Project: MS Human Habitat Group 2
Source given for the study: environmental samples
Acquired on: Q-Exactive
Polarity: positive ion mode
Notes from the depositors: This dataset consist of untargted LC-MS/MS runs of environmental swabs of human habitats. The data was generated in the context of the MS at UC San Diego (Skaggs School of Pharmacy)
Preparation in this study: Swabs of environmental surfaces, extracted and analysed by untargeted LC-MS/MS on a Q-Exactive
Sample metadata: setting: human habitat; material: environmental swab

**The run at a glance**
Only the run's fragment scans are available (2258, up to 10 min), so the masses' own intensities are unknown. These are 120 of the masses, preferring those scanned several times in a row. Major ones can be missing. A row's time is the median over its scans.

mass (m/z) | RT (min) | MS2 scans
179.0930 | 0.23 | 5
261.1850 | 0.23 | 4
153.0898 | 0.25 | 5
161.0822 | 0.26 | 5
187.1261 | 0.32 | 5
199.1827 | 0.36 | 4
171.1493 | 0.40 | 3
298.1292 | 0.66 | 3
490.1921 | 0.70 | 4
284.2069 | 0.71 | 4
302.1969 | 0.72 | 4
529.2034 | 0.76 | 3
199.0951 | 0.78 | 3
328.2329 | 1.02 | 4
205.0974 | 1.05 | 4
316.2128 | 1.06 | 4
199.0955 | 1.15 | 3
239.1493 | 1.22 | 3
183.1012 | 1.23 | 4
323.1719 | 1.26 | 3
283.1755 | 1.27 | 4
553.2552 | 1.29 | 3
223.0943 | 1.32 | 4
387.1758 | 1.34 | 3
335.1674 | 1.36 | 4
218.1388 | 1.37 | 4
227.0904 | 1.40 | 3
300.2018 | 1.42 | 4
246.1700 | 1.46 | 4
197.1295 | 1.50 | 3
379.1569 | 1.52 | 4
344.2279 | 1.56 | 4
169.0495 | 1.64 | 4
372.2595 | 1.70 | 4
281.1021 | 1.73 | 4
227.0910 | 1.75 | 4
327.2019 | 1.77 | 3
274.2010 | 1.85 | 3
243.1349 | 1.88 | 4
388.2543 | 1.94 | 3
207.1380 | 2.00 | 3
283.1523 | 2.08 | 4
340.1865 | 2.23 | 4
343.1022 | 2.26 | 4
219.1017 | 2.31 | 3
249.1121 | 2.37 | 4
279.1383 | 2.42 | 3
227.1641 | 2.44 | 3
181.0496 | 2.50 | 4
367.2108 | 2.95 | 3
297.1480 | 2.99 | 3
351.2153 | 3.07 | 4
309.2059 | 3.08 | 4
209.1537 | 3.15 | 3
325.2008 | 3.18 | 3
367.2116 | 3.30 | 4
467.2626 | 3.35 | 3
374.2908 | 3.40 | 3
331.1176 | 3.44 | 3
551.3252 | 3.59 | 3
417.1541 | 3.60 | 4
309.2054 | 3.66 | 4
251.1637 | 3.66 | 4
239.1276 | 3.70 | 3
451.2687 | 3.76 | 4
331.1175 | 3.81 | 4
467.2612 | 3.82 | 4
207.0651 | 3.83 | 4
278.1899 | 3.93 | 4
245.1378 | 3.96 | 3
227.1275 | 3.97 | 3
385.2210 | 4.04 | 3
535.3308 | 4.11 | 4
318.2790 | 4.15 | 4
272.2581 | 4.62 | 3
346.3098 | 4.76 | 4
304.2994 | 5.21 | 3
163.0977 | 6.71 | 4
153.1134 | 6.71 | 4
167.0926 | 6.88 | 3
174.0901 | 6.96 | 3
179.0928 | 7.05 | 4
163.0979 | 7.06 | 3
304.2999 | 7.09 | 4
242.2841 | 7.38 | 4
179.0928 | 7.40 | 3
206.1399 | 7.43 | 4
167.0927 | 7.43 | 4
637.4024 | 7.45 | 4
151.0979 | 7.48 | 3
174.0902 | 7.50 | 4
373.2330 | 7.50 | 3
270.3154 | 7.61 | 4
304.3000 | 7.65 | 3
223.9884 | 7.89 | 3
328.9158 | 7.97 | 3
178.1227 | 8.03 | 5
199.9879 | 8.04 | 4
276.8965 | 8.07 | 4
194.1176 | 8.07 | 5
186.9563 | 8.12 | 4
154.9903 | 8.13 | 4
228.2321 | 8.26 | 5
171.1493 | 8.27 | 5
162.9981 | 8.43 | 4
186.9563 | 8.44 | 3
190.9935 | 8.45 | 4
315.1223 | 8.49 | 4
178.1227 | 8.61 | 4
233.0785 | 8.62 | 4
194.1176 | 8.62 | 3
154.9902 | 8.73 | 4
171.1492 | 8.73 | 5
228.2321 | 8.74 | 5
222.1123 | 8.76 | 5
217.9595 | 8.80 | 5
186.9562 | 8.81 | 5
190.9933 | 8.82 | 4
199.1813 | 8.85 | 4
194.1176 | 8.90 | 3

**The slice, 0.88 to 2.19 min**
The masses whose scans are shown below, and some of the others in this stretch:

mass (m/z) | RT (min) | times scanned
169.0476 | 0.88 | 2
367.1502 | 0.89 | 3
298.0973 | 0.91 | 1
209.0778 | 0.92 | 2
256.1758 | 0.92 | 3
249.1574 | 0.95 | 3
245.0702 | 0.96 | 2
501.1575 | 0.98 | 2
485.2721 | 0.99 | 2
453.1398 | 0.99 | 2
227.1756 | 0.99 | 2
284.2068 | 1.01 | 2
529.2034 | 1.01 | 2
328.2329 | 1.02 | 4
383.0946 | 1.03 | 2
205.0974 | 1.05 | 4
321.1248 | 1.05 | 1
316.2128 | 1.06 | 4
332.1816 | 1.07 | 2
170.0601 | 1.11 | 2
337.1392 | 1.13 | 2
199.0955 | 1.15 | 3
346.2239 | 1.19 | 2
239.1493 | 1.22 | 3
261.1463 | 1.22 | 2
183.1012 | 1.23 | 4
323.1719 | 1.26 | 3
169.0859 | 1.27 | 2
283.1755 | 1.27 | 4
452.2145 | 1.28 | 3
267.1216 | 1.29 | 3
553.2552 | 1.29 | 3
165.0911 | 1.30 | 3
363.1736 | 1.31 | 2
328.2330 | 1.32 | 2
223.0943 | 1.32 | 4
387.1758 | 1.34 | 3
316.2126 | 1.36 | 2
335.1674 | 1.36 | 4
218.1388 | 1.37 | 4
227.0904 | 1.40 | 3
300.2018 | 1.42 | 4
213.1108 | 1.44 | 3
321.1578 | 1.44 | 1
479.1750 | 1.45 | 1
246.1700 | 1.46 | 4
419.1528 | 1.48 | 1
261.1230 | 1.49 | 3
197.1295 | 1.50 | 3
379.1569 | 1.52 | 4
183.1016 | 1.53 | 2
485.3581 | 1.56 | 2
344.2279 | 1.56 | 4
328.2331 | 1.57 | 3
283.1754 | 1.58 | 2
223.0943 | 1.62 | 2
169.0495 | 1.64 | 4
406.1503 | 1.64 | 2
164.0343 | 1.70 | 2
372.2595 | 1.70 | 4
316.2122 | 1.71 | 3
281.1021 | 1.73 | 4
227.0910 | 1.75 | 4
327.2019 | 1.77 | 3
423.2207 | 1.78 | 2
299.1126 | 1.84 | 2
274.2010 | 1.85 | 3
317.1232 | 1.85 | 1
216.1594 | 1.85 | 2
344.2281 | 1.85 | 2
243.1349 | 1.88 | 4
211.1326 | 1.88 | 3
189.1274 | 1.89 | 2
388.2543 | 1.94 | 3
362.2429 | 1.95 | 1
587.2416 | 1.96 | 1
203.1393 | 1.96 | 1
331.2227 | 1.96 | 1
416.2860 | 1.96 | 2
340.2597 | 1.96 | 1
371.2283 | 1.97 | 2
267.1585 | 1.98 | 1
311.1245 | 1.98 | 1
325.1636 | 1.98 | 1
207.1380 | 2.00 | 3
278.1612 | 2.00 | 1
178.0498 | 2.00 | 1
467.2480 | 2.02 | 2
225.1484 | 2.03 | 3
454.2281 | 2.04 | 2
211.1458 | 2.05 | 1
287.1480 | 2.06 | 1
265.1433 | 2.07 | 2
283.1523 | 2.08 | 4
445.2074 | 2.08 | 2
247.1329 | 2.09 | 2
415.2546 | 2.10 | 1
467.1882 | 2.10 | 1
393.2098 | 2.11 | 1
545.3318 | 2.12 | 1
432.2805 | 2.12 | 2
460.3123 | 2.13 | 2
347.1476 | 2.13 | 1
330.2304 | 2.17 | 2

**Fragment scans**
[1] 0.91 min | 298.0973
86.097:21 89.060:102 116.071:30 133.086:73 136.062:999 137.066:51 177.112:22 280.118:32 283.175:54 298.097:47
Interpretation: Likely 5'-methylthioadenosine, CSCC1OC(n2cnc3c(N)ncnc32)C(O)C1O (C11H15N5O3S, [M+H]+). Estimated probability 0.78.
Candidates for C11H15N5O3S [M+H]+, with the chance of each: 5'-methylthioadenosine, CSCC1OC(n2cnc3c(N)ncnc32)C(O)C1O 0.78; other 0.22
Peaks: 298.097 precursor; 136.062 C5H6N5+ protonated adenine

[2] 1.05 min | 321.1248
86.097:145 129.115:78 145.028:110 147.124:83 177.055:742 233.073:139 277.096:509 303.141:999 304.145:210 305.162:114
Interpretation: Low-mass fragments fit 147.124 C5H15N4O+, 86.097 C5H12N+.

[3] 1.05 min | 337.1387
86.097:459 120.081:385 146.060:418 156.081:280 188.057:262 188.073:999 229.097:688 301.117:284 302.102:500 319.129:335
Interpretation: Likely formula C16H20N2O6 ([M+H]+, ion C16H21N2O6+). Estimated probability 0.77.
Candidates for C16H20N2O6 [M+H]+, with the chance of each: NC(Cc1cn(C2OC(CO)C(O)C2O)c2ccccc12)C(=O)O (in silico) 0.11; other 0.89
Peaks: 319.129 C16H19N2O5+ (loss of H2O); 302.102 C16H16NO5+ (loss of H2O + NH3); 301.117 C16H17N2O4+ (loss of 2 H2O); 229.097 C13H13N2O2+; 188.057 C7H10NO5+; 156.081 C11H10N+; 146.060 C9H8NO+; 120.081 C8H10N+; 86.097 C5H12N+

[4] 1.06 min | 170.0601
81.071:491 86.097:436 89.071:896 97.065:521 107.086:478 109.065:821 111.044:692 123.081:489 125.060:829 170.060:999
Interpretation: Composition C11H8NO+; not identified further. This ion alone may not settle the call. Some main peaks are unassigned, so the spectrum may be mixed.

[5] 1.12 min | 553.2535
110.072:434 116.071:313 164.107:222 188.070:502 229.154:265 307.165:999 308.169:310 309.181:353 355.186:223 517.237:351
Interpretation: Low-mass fragments fit 116.071 C5H10NO2+.

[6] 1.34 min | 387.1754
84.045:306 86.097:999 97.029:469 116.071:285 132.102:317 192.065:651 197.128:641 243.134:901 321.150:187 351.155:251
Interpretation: Mass differences fit 2 H2O to 351.155. Low-mass fragments fit 116.071 C5H10NO2+, 97.029 C5H5O2+, 86.097 C5H12N+, 84.045 C4H6NO+.

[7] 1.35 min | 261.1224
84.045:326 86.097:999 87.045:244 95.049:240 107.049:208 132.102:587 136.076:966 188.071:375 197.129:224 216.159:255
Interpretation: Low-mass fragments fit 107.049 C7H7O+, 95.049 C6H7O+, 87.045 C4H7O2+, 86.097 C5H12N+, 84.045 C4H6NO+. Formula candidates: C14H17N2O3+, score 0.29.

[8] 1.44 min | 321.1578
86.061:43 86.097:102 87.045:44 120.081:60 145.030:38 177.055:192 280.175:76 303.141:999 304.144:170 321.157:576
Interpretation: Low-mass fragments fit 120.081 C8H10N+, 86.097 C5H12N+.

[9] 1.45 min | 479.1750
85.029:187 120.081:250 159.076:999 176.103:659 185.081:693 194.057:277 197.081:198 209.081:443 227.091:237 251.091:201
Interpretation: Low-mass fragments fit 159.076 C6H11N2O3+, 120.081 C8H10N+, 85.029 C4H5O2+.

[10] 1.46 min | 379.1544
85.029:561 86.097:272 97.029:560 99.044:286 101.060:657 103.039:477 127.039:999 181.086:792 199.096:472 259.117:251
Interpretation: Low-mass fragments fit 103.039 C4H7O3+, 101.060 C5H9O2+, 99.044 C5H7O2+, 97.029 C5H5O2+, 86.097 C5H12N+, 85.029 C4H5O2+.

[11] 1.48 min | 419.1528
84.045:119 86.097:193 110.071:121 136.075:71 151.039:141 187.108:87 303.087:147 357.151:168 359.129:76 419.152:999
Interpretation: Low-mass fragments fit 86.097 C5H12N+, 84.045 C4H6NO+.

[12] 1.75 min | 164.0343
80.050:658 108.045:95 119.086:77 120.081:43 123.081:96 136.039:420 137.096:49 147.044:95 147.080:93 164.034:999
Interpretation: Composition C8H6NO3+; not identified further. A better scan would help confirm this. Estimated probability 0.95.
Peaks: 164.034 precursor; 136.039 C7H6NO2+ (loss of CO); 108.045 C6H6NO+ (loss of C2O2); 80.050 C5H6N+ (loss of C3O3)

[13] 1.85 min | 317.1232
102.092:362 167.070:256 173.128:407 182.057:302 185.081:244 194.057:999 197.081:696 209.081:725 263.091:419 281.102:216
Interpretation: Mass differences fit 2 H2O to 281.102, 3 H2O to 263.091, C5H8O4 to 185.081. Low-mass fragments fit 102.092 C5H12NO+.

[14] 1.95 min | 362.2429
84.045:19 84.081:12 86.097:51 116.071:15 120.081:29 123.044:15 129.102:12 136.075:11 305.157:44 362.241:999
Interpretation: Low-mass fragments fit 120.081 C8H10N+, 116.071 C5H10NO2+, 86.097 C5H12N+, 84.081 C5H10N+, 84.045 C4H6NO+.

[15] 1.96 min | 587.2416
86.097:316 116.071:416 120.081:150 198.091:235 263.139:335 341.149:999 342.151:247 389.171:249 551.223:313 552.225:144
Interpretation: Ion formula probably C26H39N2O13+. Estimated probability 0.61.
Peaks: 551.223 C26H35N2O11+ (loss of 2 H2O); 389.171 C20H25N2O6+; 263.139 C14H19N2O3+; 198.091 C13H12NO+; 120.081 C8H10N+; 116.071 C5H10NO2+; 86.097 C5H12N+

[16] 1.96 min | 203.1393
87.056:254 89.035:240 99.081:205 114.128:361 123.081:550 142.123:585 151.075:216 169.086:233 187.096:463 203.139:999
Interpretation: Ion formula probably C9H19N2O3+. Estimated probability 0.86.
Peaks: 203.139 precursor; 142.123 C8H16NO+ (loss of CH3NO2); 123.081 C8H11O+; 114.128 C7H16N+ (loss of C2H3NO3); 99.081 C6H11O+; 89.035 C2H5N2O2+; 87.056 C3H7N2O+

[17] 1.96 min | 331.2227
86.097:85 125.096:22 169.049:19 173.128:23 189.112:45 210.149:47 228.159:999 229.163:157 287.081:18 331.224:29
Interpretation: Ion formula probably C16H31N2O5+. This spectrum alone may not be enough to confirm it. Estimated probability 0.58.
Candidates for C16H30N2O5 [M+H]+, with the chance of each: NC(CCCCNC(=O)CCCCCCCCC(=O)O)C(=O)O (in silico) 0.06; NCCCCC(NC(=O)CCCCCCCCC(=O)O)C(=O)O (in silico) 0.04; other 0.90
Peaks: 331.224 precursor; 228.159 C12H22NO3+; 210.149 C12H20NO2+; 189.112 C9H17O4+; 86.097 C5H12N+

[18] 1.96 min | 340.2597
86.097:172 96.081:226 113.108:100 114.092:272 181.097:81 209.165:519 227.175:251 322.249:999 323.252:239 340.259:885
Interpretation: [M+H]+ of C18H33N3O3; best candidate, uncertain: O=C1CCCCCNC(=O)CCCCCNC(=O)CCCCCN1. Estimated probability 0.51.
Candidates, with the chance of each: O=C1CCCCCNC(=O)CCCCCNC(=O)CCCCCN1 as [M+H]+ 0.51; 6-[6-(6-aminohexanoylamino)hexanoylamino]hexanoic acid, NCCCCCC(=O)NCCCCCC(=O)NCCCCCC(=O)O as [M+H-H2O]+ 0.04; other 0.45
Peaks: 340.259 precursor; 322.249 C18H32N3O2+ (loss of H2O); 227.175 C12H23N2O2+; 209.165 C12H21N2O+; 181.097 C9H13N2O2+; 114.092 C6H12NO+; 113.108 C6H13N2+; 96.081 C6H10N+; 86.097 C5H12N+

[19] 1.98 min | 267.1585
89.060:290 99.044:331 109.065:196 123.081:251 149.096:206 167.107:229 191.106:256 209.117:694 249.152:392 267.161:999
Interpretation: Low-mass fragments fit 123.081 C8H11O+, 109.065 C7H9O+, 99.044 C5H7O2+, 89.060 C4H9O2+.

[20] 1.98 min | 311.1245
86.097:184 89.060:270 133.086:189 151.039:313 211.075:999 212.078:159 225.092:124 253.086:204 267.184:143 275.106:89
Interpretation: Low-mass fragments fit 89.060 C4H9O2+, 86.097 C5H12N+.

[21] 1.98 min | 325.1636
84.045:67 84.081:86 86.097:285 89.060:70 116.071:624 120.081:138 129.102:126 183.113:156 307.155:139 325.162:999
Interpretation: Low-mass fragments fit 120.081 C8H10N+, 116.071 C5H10NO2+, 89.060 C4H9O2+, 86.097 C5H12N+, 84.081 C5H10N+, 84.045 C4H6NO+. Formula candidates: C11H26N4O5P+, score 0.16.

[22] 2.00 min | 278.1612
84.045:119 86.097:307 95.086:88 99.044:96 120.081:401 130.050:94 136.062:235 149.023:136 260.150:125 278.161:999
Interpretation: Mass differences fit H2O to 260.150. Low-mass fragments fit 130.050 C5H8NO3+, 120.081 C8H10N+, 99.044 C5H7O2+, 95.086 C7H11+, 86.097 C5H12N+, 84.045 C4H6NO+.

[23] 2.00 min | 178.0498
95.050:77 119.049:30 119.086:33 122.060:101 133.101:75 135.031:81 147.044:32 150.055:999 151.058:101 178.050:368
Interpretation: Likely formula C9H7NO3 ([M+H]+, ion C9H8NO3+). Estimated probability 0.80.
Candidates for C9H7NO3 [M+H]+, with the chance of each: 5-Methoxyisatin, COc1ccc2c(c1)C(=O)C(=O)N2 0.18; other 0.82
Peaks: 178.050 precursor; 150.055 C8H8NO2+ (loss of CO); 122.060 C7H8NO+ (loss of C2O2); 95.050 C6H7O+ (loss of C3HNO2)

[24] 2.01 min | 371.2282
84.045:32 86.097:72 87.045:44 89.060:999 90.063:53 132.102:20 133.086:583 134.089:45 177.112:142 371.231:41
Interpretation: Best structure, with high confidence: Octaethylene glycol, OCCOCCOCCOCCOCCOCCOCCOCCO (C16H34O9, [M+H]+). Estimated probability 0.91. Likely class: Organooxygen compounds.
Candidates for C16H34O9 [M+H]+, with the chance of each: Octaethylene glycol, OCCOCCOCCOCCOCCOCCOCCOCCO 0.91; other 0.09
Peaks: 371.231 precursor; 177.112 C8H17O4+ (piece *CCOCCOCCOCCO); 133.086 C6H13O3+ (piece *CCOCCOCCO); 89.060 C4H9O2+ (piece *CCOCCO); 87.045 C4H7O2+

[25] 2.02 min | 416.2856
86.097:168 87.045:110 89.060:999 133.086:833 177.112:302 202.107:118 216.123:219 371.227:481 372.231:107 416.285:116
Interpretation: Ion formula probably C18H42NO9+. Estimated probability 0.84. Likely class: Organooxygen compounds.
Peaks: 416.285 precursor; 371.227 C16H35O9+ (loss of C2H7N); 216.123 C10H18NO4+; 202.107 C9H16NO4+; 177.112 C8H17O4+; 133.086 C6H13O3+; 89.060 C4H9O2+; 87.045 C4H7O2+

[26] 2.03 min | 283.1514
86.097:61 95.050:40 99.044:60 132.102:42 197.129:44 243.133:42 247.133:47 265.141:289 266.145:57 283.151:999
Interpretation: Mass differences fit H2O to 265.141. Low-mass fragments fit 99.044 C5H7O2+, 86.097 C5H12N+.

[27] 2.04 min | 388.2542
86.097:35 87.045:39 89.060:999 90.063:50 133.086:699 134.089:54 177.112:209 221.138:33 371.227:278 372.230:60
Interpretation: Elutes with scan 24, and the two masses fit one molecule, C16H34O9, as [M+H]+ there and [M+NH4]+ here. Likely Octaethylene glycol, OCCOCCOCCOCCOCCOCCOCCOCCO (C16H34O9, [M+NH4]+). Estimated probability 0.90. Likely class: Organooxygen compounds.
Candidates for C16H34O9 [M+NH4]+, with the chance of each: Octaethylene glycol, OCCOCCOCCOCCOCCOCCOCCOCCO 0.90; other 0.10
Peaks: 371.227 C16H35O9+ (loss of NH3); 177.112 C8H17O4+ (piece *CCOCCOCCOCCO); 133.086 C6H13O3+ (piece *CCOCCOCCO); 89.060 C4H9O2+ (piece *CCOCCO)

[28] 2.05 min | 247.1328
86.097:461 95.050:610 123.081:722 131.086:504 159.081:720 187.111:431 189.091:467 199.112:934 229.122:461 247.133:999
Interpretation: Mass differences fit H2O to 229.122, C2H4O2 to 187.111. Low-mass fragments fit 131.086 C10H11+, 95.050 C6H7O+, 86.097 C5H12N+.

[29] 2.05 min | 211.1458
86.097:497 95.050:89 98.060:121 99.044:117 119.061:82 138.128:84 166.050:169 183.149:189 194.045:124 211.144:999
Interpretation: Likely formula C11H18N2O2 ([M+H]+, ion C11H19N2O2+). Estimated probability 0.73.
Peaks: 211.144 precursor; 183.149 C10H19N2O+ (loss of CO); 138.128 C9H16N+ (loss of C2H3NO2); 99.044 C5H7O2+; 98.060 C5H8NO+; 95.050 C6H7O+; 86.097 C5H12N+

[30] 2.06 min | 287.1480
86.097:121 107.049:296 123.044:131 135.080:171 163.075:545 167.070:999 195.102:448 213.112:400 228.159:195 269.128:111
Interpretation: Low-mass fragments fit 123.044 C7H7O2+, 107.049 C7H7O+, 86.097 C5H12N+.

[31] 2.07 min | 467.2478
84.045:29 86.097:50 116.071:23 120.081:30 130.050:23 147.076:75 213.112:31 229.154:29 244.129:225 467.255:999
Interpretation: Low-mass fragments fit 147.076 C5H11N2O3+, 130.050 C5H8NO3+, 120.081 C8H10N+, 116.071 C5H10NO2+, 86.097 C5H12N+, 84.045 C4H6NO+.

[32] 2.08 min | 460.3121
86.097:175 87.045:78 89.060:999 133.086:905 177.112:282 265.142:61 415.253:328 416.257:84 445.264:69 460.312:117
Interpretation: [M+NH4]+ of C20H42O10; best candidate, uncertain: PEG-10EO, CCOCCOCCOCCOCCOCCOCCOCCOCCOCCO. Estimated probability 0.53. Likely class: Organooxygen compounds.
Candidates for C20H42O10 [M+NH4]+, with the chance of each: PEG-10EO, CCOCCOCCOCCOCCOCCOCCOCCOCCOCCO 0.53; other 0.47
Peaks: 460.312 precursor; 415.253 C18H39O10+ (loss of C2H7N); 177.112 C8H17O4+; 133.086 C6H13O3+; 89.060 C4H9O2+; 87.045 C4H7O2+

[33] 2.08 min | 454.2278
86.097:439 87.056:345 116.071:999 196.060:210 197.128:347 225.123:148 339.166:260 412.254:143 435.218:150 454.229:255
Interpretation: Low-mass fragments fit 116.071 C5H10NO2+, 87.056 C3H7N2O+, 86.097 C5H12N+.

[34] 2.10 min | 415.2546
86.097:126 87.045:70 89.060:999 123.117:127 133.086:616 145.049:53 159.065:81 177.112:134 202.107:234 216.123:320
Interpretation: Low-mass fragments fit 123.117 C9H15+, 89.060 C4H9O2+, 87.045 C4H7O2+, 86.097 C5H12N+. Formula candidates: C19H35N4O6+, score 0.14.

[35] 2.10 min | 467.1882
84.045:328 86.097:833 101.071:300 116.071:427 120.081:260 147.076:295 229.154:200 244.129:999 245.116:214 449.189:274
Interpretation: Low-mass fragments fit 147.076 C5H11N2O3+, 120.081 C8H10N+, 116.071 C5H10NO2+, 101.071 C4H9N2O+, 86.097 C5H12N+, 84.045 C4H6NO+. Formula candidates: C19H27N6O8+, score 0.13.

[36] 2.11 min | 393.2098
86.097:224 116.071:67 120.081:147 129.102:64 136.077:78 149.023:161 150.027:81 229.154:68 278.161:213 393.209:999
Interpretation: Low-mass fragments fit 120.081 C8H10N+, 116.071 C5H10NO2+, 86.097 C5H12N+.

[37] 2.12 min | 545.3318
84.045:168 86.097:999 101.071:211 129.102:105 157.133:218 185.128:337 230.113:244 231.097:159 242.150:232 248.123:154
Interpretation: Low-mass fragments fit 101.071 C4H9N2O+, 86.097 C5H12N+, 84.045 C4H6NO+.

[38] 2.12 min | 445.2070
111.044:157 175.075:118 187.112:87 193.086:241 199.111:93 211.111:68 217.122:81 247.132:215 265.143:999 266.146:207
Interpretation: Level 2: C21H32O10 | [M+H]+ | C1C(OC2OC(CO)C(O)C(O)C2O)CC2(C)OCC1(C)C2(O)C=CC(C)=CC(=O)O Regioisomers cannot be ruled out by MS2. (Lipids and lipid-like molecules / Prenol lipids).
Peaks: 265.143 C15H21O4+; 247.132 C15H19O3+; 217.122 C14H17O2+; 211.111 C15H15O+; 199.111 C14H15O+; 193.086 C11H13O3+; 187.112 C13H15O+; 175.075 C11H11O2+; 111.044 C6H7O2+

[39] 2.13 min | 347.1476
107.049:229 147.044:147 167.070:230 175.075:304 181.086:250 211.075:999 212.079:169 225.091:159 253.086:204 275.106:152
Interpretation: Low-mass fragments fit 107.049 C7H7O+.

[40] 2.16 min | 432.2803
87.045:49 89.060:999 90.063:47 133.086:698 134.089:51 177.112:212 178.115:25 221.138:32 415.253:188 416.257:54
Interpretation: Likely Nonaethylene glycol, OCCOCCOCCOCCOCCOCCOCCOCCOCCO (C18H38O10, [M+NH4]+). Estimated probability 0.88. Likely class: Organooxygen compounds.
Candidates for C18H38O10 [M+NH4]+, with the chance of each: Nonaethylene glycol, OCCOCCOCCOCCOCCOCCOCCOCCOCCO 0.88; other 0.12
Peaks: 415.253 C18H39O10+ (loss of NH3); 177.112 C8H17O4+ (piece *CCOCCOCCOCCO); 133.086 C6H13O3+ (piece *CCOCCOCCO); 89.060 C4H9O2+ (piece *CCOCCO); 87.045 C4H7O2+

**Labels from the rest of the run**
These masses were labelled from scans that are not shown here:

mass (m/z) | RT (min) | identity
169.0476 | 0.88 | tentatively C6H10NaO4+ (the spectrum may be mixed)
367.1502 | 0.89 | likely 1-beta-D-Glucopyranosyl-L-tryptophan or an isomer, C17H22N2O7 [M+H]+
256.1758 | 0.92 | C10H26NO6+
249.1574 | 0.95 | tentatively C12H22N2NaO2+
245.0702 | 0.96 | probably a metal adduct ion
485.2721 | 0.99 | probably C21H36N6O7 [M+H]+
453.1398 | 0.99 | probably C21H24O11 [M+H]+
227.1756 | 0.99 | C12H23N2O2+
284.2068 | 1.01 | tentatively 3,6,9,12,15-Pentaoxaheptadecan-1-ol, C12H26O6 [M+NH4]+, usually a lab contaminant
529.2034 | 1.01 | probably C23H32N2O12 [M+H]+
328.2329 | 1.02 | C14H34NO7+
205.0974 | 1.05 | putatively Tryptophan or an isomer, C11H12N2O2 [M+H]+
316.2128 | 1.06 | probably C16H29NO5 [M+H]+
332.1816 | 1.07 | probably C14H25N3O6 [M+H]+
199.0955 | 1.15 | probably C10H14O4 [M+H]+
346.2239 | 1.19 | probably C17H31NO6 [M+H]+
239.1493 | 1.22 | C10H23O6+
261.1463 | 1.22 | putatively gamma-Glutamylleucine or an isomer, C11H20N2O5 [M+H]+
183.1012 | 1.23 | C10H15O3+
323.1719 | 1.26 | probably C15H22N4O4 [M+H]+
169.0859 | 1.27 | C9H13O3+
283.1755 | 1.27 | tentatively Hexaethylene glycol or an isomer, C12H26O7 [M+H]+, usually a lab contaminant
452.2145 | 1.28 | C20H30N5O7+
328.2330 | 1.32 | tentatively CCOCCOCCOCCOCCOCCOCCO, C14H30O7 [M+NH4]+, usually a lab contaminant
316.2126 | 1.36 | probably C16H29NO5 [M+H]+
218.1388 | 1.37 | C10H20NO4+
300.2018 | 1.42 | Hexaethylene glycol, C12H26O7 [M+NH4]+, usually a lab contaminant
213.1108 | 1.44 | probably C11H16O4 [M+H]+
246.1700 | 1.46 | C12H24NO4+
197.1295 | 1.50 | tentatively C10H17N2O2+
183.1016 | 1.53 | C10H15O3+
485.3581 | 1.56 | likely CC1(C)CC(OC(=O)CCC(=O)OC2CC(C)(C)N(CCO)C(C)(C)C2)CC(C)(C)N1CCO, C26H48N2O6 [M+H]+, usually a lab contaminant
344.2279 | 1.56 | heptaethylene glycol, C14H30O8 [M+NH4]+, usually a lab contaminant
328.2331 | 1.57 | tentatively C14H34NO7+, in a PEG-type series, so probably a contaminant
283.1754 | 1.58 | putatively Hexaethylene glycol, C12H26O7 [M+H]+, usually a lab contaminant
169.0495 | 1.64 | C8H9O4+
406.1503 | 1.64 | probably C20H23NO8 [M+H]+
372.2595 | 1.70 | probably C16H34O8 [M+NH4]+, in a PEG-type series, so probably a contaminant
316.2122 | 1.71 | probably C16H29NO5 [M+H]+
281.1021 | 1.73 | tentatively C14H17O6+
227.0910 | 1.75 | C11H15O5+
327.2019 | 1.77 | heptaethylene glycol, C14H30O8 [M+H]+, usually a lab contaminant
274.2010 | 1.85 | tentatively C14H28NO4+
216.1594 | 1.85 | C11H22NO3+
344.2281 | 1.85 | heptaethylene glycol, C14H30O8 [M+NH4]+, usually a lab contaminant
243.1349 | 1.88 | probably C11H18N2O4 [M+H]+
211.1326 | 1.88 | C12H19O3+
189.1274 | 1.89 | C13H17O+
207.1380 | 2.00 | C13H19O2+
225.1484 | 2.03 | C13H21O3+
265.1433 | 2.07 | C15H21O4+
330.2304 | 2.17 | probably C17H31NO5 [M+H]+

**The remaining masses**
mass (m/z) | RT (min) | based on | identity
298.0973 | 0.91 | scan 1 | likely 5'-methylthioadenosine, C11H15N5O3S [M+H]+
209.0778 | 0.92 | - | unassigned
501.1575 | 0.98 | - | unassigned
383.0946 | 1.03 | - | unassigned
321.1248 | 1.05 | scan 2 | unassigned
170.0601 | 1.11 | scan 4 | probably C11H8NO+ (the spectrum may be mixed)
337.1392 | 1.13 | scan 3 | probably C16H20N2O6 [M+H]+
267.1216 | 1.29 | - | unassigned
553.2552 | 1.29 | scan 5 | unassigned
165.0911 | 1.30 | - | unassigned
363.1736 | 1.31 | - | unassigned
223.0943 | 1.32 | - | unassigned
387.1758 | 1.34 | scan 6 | unassigned
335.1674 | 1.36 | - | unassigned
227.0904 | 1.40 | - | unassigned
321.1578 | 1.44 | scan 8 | unassigned
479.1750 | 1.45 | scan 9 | unassigned
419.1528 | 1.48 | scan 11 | unassigned
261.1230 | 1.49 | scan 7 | unassigned
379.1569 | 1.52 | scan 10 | unassigned
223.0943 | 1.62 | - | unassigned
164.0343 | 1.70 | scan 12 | probably C8H6NO3+
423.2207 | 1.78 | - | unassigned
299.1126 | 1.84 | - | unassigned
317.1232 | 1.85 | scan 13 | unassigned
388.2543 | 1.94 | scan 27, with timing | probably [M+NH4]+ of the molecule that gives 371.2283 (Octaethylene glycol), usually a lab contaminant
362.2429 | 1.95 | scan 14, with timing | probably [M+Na]+ of the molecule that gives 340.2597 (tentatively O=C1CCCCCNC(=O)CCCCCNC(=O)CCCCCN1), usually a lab contaminant
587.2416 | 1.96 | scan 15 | tentatively C26H39N2O13+
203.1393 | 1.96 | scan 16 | tentatively C9H19N2O3+
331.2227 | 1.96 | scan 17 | tentatively C16H31N2O5+
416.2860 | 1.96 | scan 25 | tentatively C18H42NO9+, in a PEG-type series, so probably a contaminant
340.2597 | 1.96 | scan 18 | tentatively O=C1CCCCCNC(=O)CCCCCNC(=O)CCCCCN1, C18H33N3O3 [M+H]+, usually a lab contaminant
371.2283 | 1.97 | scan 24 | Octaethylene glycol, C16H34O9 [M+H]+, usually a lab contaminant
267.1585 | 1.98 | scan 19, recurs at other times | unassigned (perhaps background, or a peak's tail)
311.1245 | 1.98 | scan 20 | unassigned
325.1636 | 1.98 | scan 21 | unassigned
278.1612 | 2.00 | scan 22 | unassigned
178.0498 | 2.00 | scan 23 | probably C9H7NO3 [M+H]+
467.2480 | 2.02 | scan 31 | unassigned
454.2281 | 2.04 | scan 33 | unassigned
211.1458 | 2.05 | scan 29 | probably C11H18N2O2 [M+H]+
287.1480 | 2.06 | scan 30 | unassigned
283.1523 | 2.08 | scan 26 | unassigned
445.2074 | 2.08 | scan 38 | putatively CC(C=CC1(O)C2(C)COC1(C)CC(OC1OC(CO)C(O)C(O)C1O)C2)=CC(=O)O or an isomer, C21H32O10 [M+H]+
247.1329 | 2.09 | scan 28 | unassigned
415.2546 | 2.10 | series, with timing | probably [M+H]+ of the molecule that gives 432.2805 (likely Nonaethylene glycol), usually a lab contaminant
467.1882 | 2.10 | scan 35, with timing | probably [M+Na]+ of the molecule that gives 445.2074 (C21H32O10)
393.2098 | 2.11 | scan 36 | unassigned
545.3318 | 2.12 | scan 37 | unassigned
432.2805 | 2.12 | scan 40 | likely Nonaethylene glycol, C18H38O10 [M+NH4]+, usually a lab contaminant
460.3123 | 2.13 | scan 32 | tentatively PEG-10EO, C20H42O10 [M+NH4]+, usually a lab contaminant
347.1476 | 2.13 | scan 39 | unassigned

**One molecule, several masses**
- At 1.96 min, 2 masses probably come from one molecule, tentatively O=C1CCCCCNC(=O)CCCCCNC(=O)CCCCCN1 (C18H33N3O3), usually a lab contaminant: 340.2597 [M+H]+ and 362.2429 [M+Na]+.
- At 1.97 min, 2 masses probably come from one molecule, Octaethylene glycol (C16H34O9), usually a lab contaminant: 371.2283 [M+H]+ and 388.2543 [M+NH4]+.
- At 2.08 min, 2 masses probably come from one molecule, putatively CC(C=CC1(O)C2(C)COC1(C)CC(OC1OC(CO)C(O)C(O)C1O)C2)=CC(=O)O or an isomer (C21H32O10): 445.2074 [M+H]+ and 467.1882 [M+Na]+.
- At 2.12 min, 2 masses probably come from one molecule, likely Nonaethylene glycol (C18H38O10), usually a lab contaminant: 432.2805 [M+NH4]+ and 415.2546 [M+H]+.